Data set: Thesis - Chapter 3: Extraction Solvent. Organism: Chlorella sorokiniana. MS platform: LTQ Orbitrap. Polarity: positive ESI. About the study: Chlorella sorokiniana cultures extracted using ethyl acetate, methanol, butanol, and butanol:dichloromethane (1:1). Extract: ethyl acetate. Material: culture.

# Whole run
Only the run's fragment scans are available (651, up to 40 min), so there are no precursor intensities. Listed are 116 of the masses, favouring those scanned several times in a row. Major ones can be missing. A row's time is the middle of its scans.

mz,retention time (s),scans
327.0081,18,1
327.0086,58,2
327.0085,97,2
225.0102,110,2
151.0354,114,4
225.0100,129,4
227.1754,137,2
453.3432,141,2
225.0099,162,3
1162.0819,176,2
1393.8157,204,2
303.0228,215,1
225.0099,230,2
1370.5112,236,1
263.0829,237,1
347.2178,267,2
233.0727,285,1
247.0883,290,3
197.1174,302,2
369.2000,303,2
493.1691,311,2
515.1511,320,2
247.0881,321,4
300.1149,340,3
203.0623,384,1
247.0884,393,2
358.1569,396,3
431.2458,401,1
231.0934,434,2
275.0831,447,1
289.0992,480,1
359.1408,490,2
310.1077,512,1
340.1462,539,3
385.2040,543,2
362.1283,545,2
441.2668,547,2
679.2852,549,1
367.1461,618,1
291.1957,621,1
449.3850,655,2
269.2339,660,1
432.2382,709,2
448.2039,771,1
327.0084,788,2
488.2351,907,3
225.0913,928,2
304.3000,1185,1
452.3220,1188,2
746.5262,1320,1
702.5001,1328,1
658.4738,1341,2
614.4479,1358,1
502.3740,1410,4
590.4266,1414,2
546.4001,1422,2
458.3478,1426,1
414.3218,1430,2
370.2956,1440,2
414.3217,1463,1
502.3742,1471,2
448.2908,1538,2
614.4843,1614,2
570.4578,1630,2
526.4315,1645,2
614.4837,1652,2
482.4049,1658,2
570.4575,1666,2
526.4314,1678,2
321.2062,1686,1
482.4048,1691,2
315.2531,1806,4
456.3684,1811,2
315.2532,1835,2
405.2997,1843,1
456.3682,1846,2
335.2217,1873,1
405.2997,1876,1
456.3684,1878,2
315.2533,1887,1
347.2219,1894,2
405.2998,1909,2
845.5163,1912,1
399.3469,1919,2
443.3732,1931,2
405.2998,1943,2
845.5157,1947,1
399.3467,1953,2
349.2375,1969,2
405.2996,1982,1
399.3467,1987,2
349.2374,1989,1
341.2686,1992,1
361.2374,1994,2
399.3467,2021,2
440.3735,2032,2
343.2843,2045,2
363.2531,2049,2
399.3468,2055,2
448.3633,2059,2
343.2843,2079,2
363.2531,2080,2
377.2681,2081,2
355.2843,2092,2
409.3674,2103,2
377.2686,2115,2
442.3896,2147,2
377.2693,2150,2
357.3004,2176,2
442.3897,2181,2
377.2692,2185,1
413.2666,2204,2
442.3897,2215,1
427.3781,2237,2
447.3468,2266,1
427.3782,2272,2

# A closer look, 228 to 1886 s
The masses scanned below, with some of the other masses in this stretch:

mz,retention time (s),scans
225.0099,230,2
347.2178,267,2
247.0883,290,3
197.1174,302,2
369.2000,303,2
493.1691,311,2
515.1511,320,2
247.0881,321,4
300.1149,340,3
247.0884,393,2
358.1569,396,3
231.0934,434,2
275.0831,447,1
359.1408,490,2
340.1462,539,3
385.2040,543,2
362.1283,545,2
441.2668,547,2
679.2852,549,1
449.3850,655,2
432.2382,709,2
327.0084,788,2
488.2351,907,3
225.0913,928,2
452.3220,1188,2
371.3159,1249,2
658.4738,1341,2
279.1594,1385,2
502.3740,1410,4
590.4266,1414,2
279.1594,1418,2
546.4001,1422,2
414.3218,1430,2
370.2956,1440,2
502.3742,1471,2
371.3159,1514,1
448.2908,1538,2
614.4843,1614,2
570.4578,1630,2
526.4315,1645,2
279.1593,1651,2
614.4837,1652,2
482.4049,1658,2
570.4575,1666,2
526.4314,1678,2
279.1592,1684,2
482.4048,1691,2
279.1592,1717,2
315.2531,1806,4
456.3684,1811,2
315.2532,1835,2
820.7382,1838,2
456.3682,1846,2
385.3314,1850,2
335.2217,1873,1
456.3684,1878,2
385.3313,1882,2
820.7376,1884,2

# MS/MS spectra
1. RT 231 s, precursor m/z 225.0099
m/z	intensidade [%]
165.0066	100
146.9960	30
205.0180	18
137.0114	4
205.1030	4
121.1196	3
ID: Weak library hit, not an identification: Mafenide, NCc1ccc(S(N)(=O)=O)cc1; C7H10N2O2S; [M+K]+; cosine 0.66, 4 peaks.

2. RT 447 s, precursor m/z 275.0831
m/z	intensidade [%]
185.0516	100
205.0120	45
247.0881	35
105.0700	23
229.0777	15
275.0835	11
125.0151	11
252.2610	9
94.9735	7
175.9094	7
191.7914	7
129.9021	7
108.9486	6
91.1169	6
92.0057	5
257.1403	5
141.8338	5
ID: Precursor loses CO to 247.0881, CH2O2 to 229.0777. By mass alone: 105.0700 C8H9+.

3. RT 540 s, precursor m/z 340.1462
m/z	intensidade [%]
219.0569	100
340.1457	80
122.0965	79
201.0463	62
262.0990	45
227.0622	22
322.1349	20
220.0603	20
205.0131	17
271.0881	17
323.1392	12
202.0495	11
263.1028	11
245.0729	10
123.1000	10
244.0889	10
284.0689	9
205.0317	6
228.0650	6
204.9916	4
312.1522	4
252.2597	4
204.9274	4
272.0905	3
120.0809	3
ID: Precursor loses H2O to 322.1349, C6H6 to 262.0990. By mass alone: 122.0965 C8H12N+. Ranked ion formulas (unconfirmed): C20H23NO2P+ 0.51; C21H23ClNO+ 0.49. If right, neutral C20H22NO2P, [M+H]+.

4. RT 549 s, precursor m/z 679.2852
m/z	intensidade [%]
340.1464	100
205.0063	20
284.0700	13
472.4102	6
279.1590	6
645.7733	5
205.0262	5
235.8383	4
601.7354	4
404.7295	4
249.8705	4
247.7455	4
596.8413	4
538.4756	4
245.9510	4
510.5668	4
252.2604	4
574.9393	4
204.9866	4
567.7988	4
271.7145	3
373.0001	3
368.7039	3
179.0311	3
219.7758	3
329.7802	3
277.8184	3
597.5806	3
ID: The ion at 340.1464 would be the monomer if this is a proton-bound dimer. Ranked ion formulas (unconfirmed): C36H43N2O11+ 0.09.

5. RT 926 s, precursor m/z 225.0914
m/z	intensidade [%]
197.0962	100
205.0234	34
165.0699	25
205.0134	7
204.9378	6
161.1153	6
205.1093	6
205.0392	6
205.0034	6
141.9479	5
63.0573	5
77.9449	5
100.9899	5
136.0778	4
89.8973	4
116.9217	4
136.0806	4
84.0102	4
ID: Precursor loses CO to 197.0962, C2H4O2 to 165.0699.

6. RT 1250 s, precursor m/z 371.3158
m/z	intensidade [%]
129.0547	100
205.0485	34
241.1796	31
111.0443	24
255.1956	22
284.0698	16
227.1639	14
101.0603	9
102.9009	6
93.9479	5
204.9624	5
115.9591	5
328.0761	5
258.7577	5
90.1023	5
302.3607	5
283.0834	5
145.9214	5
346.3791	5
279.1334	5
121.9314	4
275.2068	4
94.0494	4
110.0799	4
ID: By mass alone: 129.0547 C6H9O3+, 111.0443 C6H7O2+.

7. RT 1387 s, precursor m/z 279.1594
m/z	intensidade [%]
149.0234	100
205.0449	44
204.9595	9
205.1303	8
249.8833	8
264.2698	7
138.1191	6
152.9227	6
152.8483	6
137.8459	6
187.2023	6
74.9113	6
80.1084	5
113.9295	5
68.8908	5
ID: Likely formula C16H22O4 ([M+H]+, ion C16H23O4+). Class: Benzene and substituted derivatives. A better scan would help confirm this.
Ranked candidates for C16H22O4 [M+H]+: 25% Dibutyl phthalate, CCCCOC(=O)c1ccccc1C(=O)OCCCC; 8% Diisobutyl phthalate, CC(C)COC(=O)c1ccccc1C(=O)OCC(C)C; 3% di-sec-butyl phthalate, CCC(C)OC(=O)c1ccccc1C(=O)OC(C)CC; 3% MEHP, CCCCC(CC)COC(=O)c1ccccc1C(=O)O; 61% not listed

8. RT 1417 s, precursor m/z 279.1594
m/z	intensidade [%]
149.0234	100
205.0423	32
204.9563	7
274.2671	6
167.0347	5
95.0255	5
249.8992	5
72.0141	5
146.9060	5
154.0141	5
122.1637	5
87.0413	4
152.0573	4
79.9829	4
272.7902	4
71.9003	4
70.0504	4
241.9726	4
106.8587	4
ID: Tentative composition C16H23O4+. Class: Benzene and substituted derivatives. A better scan would help confirm this.

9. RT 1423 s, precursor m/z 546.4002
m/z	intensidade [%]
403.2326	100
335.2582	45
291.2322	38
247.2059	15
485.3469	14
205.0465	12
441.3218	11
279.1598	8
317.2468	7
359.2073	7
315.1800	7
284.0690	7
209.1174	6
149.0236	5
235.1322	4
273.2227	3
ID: Ranked ion formulas (unconfirmed): C29H56NO8+ 0.42.

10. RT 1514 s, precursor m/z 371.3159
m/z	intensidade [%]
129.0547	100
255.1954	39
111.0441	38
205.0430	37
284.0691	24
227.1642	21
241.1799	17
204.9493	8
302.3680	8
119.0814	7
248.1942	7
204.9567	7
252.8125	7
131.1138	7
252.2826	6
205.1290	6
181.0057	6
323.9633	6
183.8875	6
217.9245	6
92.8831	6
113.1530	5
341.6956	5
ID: By mass alone: 129.0547 C6H9O3+, 119.0814 C4H11N2O2+, 111.0441 C6H7O2+. Ranked ion formulas (unconfirmed): C22H43O4+ 0.18.

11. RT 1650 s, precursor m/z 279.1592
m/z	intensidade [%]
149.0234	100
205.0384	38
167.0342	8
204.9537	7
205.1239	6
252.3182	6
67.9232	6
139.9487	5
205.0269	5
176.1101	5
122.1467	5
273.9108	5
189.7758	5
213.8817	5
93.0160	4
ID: Tentative composition C16H23O4+. Class: Benzene and substituted derivatives. A better scan would help confirm this.

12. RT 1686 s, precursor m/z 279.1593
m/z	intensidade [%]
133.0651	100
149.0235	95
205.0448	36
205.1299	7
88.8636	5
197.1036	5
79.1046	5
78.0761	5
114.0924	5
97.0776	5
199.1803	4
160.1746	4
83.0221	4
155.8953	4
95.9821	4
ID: Tentative composition C16H23O4+. A better scan would help confirm this.

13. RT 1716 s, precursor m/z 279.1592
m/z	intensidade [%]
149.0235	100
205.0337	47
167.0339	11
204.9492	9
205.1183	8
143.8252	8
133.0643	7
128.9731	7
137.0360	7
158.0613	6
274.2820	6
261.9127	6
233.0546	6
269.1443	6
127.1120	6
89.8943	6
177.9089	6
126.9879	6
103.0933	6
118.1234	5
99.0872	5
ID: Assigned product ions: 167.0339 C8H7O4+, 133.0643 C9H9O+. Tentative composition C16H23O4+. Class: Benzene and substituted derivatives.
Ranked candidates for C16H22O4 [M+H]+: 11% Diisobutyl phthalate, CC(C)COC(=O)c1ccccc1C(=O)OCC(C)C; 89% not listed

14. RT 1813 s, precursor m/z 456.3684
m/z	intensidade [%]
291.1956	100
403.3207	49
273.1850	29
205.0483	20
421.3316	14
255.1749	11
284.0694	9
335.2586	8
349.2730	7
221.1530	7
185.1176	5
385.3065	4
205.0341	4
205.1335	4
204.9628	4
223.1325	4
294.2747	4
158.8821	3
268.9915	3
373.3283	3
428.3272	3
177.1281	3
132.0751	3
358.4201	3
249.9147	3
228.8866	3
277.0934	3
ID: Precursor loses H2O + NH3 to 421.3316. Likely formula C26H46O5 ([M+NH4]+, ion C26H50NO5+). Some main peaks are unassigned, so the spectrum may be mixed.

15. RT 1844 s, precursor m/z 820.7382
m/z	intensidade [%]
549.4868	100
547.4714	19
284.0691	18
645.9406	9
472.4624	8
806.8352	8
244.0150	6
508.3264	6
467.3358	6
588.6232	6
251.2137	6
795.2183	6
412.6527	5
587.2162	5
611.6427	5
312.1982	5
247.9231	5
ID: [M+NH4]+ of TG 48:2, C51H94O6 (rule-based lipid annotation). Sum composition; the individual chains are not resolved.

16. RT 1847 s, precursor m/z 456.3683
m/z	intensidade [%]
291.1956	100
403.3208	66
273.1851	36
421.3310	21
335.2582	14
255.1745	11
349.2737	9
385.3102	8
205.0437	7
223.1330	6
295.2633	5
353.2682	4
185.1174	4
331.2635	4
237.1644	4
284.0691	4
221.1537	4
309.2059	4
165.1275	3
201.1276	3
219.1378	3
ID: Precursor loses H2O + NH3 to 421.3310. Assigned product ions: 421.3310 C26H45O4+, 403.3208 C26H43O3+, 385.3102 C26H41O2+, 353.2682 C21H37O4+, 295.2633 C19H35O2+, 223.1330 C13H19O3+. Likely formula C26H46O5 ([M+NH4]+, ion C26H50NO5+). Some main peaks are unassigned, so the spectrum may be mixed.

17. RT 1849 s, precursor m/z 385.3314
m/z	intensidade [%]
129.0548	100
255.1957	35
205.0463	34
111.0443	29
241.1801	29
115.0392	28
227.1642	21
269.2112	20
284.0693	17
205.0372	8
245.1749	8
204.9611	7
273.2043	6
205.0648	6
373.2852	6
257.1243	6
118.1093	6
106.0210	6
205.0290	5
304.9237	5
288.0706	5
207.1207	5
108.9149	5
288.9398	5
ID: Likely formula C23H44O4 ([M+H]+, ion C23H45O4+). Class: Fatty Acyls.

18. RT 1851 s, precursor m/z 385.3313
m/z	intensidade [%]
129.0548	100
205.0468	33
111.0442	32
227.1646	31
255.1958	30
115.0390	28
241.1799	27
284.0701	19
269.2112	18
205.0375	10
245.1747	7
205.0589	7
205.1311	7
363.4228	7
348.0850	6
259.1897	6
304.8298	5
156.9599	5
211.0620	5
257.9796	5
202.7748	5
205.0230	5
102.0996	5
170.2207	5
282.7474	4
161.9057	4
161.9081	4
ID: Fragment formulas: 255.1958 C15H27O3+, 227.1646 C13H23O3+, 129.0548 C6H9O3+, 111.0442 C6H7O2+. Likely formula C23H44O4 ([M+H]+, ion C23H45O4+). Class: Fatty Acyls.

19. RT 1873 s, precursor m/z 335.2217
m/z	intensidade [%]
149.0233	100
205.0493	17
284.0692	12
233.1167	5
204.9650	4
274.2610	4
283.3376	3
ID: [M+H]+ of C20H30O4; a weak lead is Dihexyl phthalate, CCCCCCOC(=O)c1ccccc1C(=O)OCCCCCC or something close to it. Class: Benzene and substituted derivatives.
Ranked candidates for C20H30O4 [M+H]+: 30% Dihexyl phthalate, CCCCCCOC(=O)c1ccccc1C(=O)OCCCCCC; 70% not listed

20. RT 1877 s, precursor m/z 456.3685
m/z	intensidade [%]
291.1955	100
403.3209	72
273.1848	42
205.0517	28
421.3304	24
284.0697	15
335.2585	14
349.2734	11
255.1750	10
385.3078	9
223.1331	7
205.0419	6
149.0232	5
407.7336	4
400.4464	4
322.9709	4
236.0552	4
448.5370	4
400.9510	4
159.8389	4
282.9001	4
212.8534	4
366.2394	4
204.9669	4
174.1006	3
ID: Likely formula C26H46O5 ([M+NH4]+, ion C26H50NO5+). Some main peaks are unassigned, so the spectrum may be mixed.

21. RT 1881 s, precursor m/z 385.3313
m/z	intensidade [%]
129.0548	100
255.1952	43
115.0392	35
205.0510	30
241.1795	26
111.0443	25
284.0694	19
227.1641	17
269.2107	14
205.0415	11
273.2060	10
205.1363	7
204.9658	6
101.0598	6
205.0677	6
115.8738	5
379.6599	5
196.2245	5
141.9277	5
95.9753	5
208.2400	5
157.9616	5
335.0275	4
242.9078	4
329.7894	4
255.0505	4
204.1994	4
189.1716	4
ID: Likely formula C23H44O4 ([M+H]+, ion C23H45O4+). Class: Fatty Acyls.

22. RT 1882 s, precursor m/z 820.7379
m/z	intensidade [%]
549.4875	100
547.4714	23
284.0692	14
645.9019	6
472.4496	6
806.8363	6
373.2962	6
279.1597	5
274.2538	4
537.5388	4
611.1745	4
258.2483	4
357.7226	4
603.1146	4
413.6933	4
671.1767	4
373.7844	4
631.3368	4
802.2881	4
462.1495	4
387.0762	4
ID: Assigned product ions: 549.4875 C35H65O4+, 547.4714 C35H63O4+, 279.1597 C16H23O4+, 274.2538 C19H32N+. triacylglycerol; TG 48:2; C51H94O6; [M+NH4]+.

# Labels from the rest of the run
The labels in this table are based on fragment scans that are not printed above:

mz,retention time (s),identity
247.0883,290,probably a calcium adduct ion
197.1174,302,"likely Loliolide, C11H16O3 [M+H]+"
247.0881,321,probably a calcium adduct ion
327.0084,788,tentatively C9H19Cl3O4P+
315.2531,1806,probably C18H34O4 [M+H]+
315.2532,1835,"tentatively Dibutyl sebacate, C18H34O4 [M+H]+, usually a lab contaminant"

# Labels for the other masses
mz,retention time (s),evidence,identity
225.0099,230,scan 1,unknown
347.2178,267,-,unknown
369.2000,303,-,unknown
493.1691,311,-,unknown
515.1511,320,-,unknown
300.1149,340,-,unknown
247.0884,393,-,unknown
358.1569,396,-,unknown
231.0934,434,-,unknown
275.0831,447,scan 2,unknown
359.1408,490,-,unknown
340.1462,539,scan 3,unknown
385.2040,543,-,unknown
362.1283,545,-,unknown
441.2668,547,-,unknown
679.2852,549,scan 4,unknown
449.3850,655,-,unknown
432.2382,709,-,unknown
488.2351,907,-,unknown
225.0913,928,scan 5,unknown
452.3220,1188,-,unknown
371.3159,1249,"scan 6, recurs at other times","unknown (perhaps background, or a peak's tail)"
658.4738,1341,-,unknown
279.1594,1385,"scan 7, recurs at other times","probably C16H22O4 [M+H]+ (perhaps background, or a peak's tail)"
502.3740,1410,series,"probably an ethoxylated polymer, in a series 44.026 Da apart in neutral mass"
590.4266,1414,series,"probably an ethoxylated polymer, in a series 44.026 Da apart in neutral mass"
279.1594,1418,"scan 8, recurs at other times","tentatively C16H23O4+ (perhaps background, or a peak's tail)"
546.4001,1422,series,"probably an ethoxylated polymer, in a series 44.026 Da apart in neutral mass"
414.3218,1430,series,"probably an ethoxylated polymer, in a series 44.026 Da apart in neutral mass"
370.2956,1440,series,"probably an ethoxylated polymer, in a series 44.026 Da apart in neutral mass"
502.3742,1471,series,"probably an ethoxylated polymer, in a series 44.026 Da apart in neutral mass"
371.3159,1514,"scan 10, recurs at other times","unknown (perhaps background, or a peak's tail)"
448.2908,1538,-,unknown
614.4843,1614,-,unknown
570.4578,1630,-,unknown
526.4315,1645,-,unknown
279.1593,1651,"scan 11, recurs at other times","tentatively C16H23O4+ (perhaps background, or a peak's tail)"
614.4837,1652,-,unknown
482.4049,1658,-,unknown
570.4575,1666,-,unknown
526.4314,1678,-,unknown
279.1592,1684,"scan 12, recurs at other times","tentatively C16H23O4+ (perhaps background, or a peak's tail)"
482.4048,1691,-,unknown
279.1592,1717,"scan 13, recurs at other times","tentatively C16H23O4+ (perhaps background, or a peak's tail)"
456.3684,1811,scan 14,probably C26H46O5 [M+NH4]+ (the spectrum may be mixed)
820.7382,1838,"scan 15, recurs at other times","TG 48:2, C51H94O6 [M+NH4]+ (perhaps background, or a peak's tail)"
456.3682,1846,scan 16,probably C26H46O5 [M+NH4]+ (the spectrum may be mixed)
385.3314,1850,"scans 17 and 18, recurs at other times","probably C23H44O4 [M+H]+ (perhaps background, or a peak's tail)"
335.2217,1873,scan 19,"tentatively Dihexyl phthalate or an isomer, C20H30O4 [M+H]+, usually a lab contaminant"
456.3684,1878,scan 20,probably C26H46O5 [M+NH4]+ (the spectrum may be mixed)
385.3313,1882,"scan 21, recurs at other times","probably C23H44O4 [M+H]+ (perhaps background, or a peak's tail)"
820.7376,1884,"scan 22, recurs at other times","TG 48:2, C51H94O6 [M+NH4]+ (perhaps background, or a peak's tail)"